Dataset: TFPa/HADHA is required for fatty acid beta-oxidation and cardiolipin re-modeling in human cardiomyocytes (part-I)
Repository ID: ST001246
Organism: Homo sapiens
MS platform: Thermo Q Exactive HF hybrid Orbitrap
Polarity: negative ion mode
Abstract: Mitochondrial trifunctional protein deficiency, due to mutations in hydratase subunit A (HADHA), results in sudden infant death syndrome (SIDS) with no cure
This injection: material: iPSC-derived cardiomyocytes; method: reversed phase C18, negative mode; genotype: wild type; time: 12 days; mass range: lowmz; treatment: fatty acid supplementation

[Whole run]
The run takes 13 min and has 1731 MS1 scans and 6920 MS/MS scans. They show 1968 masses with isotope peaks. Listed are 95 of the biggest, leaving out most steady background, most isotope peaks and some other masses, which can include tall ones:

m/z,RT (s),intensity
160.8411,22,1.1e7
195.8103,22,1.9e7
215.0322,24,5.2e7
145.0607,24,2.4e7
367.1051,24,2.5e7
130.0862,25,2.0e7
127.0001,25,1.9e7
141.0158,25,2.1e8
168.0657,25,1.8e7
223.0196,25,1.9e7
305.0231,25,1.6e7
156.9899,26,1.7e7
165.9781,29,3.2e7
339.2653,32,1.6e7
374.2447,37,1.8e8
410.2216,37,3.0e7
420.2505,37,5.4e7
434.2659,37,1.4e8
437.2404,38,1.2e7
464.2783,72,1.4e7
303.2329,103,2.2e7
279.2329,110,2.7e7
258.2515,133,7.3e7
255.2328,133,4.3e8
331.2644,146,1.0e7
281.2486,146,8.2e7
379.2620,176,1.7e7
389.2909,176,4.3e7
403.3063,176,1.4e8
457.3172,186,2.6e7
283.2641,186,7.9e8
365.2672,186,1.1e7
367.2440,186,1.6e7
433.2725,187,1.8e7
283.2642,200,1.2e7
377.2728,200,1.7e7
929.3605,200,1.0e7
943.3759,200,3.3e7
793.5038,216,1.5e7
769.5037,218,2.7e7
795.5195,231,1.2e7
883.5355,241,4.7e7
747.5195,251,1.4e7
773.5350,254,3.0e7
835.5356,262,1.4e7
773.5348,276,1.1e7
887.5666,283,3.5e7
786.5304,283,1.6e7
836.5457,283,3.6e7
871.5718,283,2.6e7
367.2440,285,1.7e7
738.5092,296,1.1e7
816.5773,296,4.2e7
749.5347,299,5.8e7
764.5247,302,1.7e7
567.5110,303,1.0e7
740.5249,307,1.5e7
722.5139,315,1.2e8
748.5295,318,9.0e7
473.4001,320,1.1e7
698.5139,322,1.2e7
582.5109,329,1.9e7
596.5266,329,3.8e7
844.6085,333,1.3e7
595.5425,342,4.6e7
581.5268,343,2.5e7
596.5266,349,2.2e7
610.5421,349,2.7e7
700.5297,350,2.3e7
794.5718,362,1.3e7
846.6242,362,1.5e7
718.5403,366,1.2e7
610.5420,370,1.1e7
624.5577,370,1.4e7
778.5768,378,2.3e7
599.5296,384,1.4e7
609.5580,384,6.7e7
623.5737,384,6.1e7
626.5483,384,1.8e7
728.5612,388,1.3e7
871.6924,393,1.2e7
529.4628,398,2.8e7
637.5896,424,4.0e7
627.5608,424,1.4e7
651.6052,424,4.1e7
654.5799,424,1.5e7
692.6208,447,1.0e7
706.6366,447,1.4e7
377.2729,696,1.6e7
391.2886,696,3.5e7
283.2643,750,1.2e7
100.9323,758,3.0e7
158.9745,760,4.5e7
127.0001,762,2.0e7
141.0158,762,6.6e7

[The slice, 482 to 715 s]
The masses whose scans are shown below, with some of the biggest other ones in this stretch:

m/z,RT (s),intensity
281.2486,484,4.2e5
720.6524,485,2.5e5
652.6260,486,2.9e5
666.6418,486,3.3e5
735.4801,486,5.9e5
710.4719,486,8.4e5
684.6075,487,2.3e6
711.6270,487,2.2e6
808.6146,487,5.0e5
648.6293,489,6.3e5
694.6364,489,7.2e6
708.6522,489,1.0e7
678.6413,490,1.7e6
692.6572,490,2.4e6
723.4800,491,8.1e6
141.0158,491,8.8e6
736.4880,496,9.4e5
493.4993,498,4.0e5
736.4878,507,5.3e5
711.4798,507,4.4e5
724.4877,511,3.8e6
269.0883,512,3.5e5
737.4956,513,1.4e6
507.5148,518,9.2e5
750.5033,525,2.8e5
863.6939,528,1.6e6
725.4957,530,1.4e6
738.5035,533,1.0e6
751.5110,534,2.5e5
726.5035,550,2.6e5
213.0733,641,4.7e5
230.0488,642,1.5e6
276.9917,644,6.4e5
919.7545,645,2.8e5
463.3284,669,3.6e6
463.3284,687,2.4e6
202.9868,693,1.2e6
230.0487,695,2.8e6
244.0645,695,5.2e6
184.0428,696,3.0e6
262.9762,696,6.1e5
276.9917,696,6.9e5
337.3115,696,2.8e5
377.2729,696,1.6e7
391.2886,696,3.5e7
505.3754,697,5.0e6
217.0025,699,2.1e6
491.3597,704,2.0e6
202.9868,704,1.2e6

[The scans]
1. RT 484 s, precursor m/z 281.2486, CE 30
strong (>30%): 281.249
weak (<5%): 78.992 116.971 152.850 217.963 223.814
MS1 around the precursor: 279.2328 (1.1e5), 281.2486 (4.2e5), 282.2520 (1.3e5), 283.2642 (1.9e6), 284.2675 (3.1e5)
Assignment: Reads as inorganic or metal-containing ion. A better scan would help confirm this. (p = 0.78)

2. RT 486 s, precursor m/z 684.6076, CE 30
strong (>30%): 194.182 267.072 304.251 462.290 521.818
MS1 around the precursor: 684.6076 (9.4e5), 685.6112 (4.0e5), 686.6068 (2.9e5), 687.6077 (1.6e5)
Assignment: Ion formula C42H83ClNO3-; adduct and structure open. This ion alone may not settle the call. Some main peaks are unassigned, so the spectrum may be mixed.

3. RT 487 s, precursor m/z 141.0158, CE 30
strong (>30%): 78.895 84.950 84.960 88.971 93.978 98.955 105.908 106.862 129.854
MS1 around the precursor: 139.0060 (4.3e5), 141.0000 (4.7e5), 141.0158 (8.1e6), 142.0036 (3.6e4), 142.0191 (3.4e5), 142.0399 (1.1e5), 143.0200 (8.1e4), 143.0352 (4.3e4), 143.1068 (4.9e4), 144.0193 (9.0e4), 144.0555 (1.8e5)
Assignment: Reads as inorganic or metal-containing ion. (p = 0.65)

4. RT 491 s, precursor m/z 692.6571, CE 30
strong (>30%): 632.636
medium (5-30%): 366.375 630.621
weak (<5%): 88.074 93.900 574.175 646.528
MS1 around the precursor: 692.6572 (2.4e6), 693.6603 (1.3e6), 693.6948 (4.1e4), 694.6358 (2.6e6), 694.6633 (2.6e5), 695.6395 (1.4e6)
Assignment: Ion formula probably C44H86NO4-. (p = 0.58).
Fragment ions: m/z 366.375 C24H48NO-; m/z 630.621 C42H80NO2- loss of C2H6O2; m/z 632.636 C42H82NO2- loss of C2H4O2

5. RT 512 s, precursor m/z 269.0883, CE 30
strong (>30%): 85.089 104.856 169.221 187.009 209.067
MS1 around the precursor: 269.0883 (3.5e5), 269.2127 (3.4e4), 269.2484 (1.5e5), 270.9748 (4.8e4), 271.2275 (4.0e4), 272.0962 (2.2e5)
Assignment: Ion formula probably C9H17O9-.

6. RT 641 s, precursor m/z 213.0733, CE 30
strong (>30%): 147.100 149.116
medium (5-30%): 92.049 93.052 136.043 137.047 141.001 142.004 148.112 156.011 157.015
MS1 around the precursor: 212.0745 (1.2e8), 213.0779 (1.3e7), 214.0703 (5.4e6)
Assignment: Not annotated. The spectrum may be mixed.

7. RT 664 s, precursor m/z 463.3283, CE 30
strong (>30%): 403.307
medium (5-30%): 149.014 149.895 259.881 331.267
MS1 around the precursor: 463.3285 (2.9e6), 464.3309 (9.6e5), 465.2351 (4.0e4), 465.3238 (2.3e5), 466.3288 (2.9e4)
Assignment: Ion formula C24H47O8-; adduct and structure open. (p = 0.92).
Fragment ions: m/z 403.307 C22H43O6- loss of C2H4O2
Possible structures for C22H44O6 [M+CH3COO]- (probability): 2-hexadecoxy-6-(hydroxymethyl)oxane-3,4,5-triol, CCCCCCCCCCCCCCCCOC1OC(CO)C(O)C(O)C1O: 22%; not listed: 78%

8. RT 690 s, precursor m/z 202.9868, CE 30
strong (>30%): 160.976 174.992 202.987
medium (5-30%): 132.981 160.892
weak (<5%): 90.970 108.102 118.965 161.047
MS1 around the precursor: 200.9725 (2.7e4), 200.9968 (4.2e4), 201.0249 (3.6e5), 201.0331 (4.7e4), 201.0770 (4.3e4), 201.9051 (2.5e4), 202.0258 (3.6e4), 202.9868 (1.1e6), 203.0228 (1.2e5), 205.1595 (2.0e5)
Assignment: Formula candidates: C6H4ClN2O4-, score 0.41; C5H4N2O5P-, score 0.19. Neutral losses: CO to 174.992, C2H2O to 160.976.

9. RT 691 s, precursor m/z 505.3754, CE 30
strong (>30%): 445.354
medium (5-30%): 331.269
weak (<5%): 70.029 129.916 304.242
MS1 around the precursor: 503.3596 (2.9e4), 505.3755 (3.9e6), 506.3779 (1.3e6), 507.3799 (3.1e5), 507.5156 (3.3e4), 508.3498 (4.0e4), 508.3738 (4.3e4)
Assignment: Ion formula C27H53O8-; adduct and structure open. A better scan would help confirm this. (p = 0.90).
Fragment ions: m/z 445.354 C25H49O6- loss of C2H4O2

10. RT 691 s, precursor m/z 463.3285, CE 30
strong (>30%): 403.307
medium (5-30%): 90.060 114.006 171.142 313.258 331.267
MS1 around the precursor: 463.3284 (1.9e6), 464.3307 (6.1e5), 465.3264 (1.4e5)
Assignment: Ion formula probably C24H47O8-. (p = 0.73).
Fragment ions: m/z 403.307 C22H43O6- loss of C2H4O2

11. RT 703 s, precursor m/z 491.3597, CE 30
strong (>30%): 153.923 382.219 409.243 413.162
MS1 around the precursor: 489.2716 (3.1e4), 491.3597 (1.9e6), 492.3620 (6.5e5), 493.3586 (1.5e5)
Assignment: Ion formula probably C26H51O8-. A better scan would help confirm this. Some main peaks are unassigned, so the spectrum may be mixed.

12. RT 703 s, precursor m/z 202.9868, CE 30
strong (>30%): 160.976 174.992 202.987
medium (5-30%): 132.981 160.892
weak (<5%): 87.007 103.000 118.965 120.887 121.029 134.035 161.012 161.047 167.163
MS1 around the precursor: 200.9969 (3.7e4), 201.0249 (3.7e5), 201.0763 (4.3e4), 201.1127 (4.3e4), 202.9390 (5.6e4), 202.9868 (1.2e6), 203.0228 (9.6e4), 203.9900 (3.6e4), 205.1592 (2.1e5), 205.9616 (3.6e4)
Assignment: Formula candidates: C5H4N2O5P-, score 0.70. Under C5H4N2O5P-: peaks explained: 174.992 C4H4N2O4P-, 160.976 C3H2N2O4P-, 132.981 C2H2N2O3P-. Neutral losses: CO to 174.992, C2H2O to 160.976.

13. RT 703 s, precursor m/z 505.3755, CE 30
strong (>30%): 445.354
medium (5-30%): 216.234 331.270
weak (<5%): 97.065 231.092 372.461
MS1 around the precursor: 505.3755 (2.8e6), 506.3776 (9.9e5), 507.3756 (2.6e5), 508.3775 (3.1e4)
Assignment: Ion formula C27H53O8-; adduct and structure open. A better scan would help confirm this. (p = 0.91).
Fragment ions: m/z 445.354 C25H49O6- loss of C2H4O2

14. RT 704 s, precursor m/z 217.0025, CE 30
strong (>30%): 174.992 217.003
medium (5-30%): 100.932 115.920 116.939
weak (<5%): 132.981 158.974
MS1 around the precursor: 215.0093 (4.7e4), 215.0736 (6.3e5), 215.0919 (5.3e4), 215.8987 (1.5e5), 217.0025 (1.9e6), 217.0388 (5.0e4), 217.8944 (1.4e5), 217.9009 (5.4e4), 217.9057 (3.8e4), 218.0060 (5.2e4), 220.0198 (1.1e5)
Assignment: Reads as inorganic or metal-containing ion. (p = 0.80)

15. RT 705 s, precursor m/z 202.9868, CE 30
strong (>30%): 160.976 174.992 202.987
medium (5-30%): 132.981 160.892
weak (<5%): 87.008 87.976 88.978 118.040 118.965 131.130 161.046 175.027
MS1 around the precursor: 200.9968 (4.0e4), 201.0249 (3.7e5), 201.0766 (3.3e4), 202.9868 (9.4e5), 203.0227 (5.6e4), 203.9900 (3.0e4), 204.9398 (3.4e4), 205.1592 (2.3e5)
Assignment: Formula candidates: C5H4N2O5P-, score 0.67. Under C5H4N2O5P-: fragment formulas: 174.992 C4H4N2O4P-, 160.976 C3H2N2O4P-, 132.981 C2H2N2O3P-. Neutral losses: CO to 174.992, C2H2O to 160.976.

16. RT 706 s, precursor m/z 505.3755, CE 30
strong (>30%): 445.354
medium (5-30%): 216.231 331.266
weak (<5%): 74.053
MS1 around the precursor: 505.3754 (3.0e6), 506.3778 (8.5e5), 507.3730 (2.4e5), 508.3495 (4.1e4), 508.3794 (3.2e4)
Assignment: Ion formula probably C27H53O8-. A better scan would help confirm this. (p = 0.89).
Fragment ions: m/z 445.354 C25H49O6- loss of C2H4O2

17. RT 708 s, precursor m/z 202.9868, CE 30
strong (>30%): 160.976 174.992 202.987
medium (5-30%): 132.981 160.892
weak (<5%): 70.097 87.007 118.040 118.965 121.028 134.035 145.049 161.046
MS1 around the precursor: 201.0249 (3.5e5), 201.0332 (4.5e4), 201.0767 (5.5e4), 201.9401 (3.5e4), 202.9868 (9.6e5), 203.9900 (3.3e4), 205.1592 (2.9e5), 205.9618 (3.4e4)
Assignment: Formula candidates: C5H4N2O5P-, score 0.69. Under C5H4N2O5P-: assigned product ions: 174.992 C4H4N2O4P-, 160.976 C3H2N2O4P-, 132.981 C2H2N2O3P-. Neutral losses: CO to 174.992, C2H2O to 160.976.

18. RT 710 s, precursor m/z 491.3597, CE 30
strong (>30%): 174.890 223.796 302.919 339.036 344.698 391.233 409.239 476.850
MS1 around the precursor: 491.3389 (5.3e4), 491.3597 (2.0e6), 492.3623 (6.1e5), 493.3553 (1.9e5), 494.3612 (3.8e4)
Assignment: Ion formula probably C26H51O8-. A better scan would help confirm this. Some main peaks are unassigned, so the spectrum may be mixed.

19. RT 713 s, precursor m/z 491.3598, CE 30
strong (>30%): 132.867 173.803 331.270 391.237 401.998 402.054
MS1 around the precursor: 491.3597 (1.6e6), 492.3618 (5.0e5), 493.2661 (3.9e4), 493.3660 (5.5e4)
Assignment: Ion formula probably C26H51O8-. A better scan would help confirm this. Some main peaks are unassigned, so the spectrum may be mixed.

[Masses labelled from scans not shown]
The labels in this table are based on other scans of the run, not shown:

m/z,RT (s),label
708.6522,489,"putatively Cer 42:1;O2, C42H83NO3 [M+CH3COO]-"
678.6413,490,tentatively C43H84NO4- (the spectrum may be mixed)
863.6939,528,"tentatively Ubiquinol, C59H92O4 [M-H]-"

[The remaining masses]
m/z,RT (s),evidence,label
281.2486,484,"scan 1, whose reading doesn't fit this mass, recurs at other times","unassigned (perhaps background, or a peak's tail)"
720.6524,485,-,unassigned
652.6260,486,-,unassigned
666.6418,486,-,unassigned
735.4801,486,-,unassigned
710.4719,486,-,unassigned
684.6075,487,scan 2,probably C42H83ClNO3- (the spectrum may be mixed)
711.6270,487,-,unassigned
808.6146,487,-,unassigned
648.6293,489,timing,probably [M-H]- of the molecule that gives 708.6522 (putatively Cer 42:1;O2)
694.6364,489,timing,probably [M+HCOO]- of the molecule that gives 708.6522 (putatively Cer 42:1;O2)
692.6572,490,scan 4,tentatively C44H86NO4-
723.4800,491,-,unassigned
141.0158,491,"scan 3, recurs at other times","probably an inorganic or metal-containing ion (perhaps background, or a peak's tail)"
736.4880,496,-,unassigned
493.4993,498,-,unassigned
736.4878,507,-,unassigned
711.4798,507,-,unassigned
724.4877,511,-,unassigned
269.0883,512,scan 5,tentatively C9H17O9-
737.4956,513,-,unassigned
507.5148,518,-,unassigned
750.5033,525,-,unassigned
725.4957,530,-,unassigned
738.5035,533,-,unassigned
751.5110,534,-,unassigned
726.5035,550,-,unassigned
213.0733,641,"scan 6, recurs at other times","unassigned (perhaps background, or a peak's tail)"
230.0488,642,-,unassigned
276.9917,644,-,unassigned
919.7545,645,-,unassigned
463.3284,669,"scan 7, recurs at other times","C24H47O8- (perhaps background, or a peak's tail)"
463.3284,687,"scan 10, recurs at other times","tentatively C24H47O8- (perhaps background, or a peak's tail)"
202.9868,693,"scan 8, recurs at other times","unassigned (perhaps background, or a peak's tail)"
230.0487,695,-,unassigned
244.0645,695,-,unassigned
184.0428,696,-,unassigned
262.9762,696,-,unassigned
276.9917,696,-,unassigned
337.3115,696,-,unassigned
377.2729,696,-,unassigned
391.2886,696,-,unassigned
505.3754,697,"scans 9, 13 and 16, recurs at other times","probably C27H53O8- (perhaps background, or a peak's tail)"
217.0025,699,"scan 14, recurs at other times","probably an inorganic or metal-containing ion (perhaps background, or a peak's tail)"
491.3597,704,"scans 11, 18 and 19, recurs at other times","tentatively C26H51O8- (the spectrum may be mixed) (perhaps background, or a peak's tail)"
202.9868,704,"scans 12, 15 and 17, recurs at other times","unassigned (perhaps background, or a peak's tail)"

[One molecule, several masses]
- At 489 s, 3 masses probably come from one molecule, putatively Cer 42:1;O2 (C42H83NO3): 708.6522 [M+CH3COO]-, 648.6293 [M-H]- and 694.6364 [M+HCOO]-.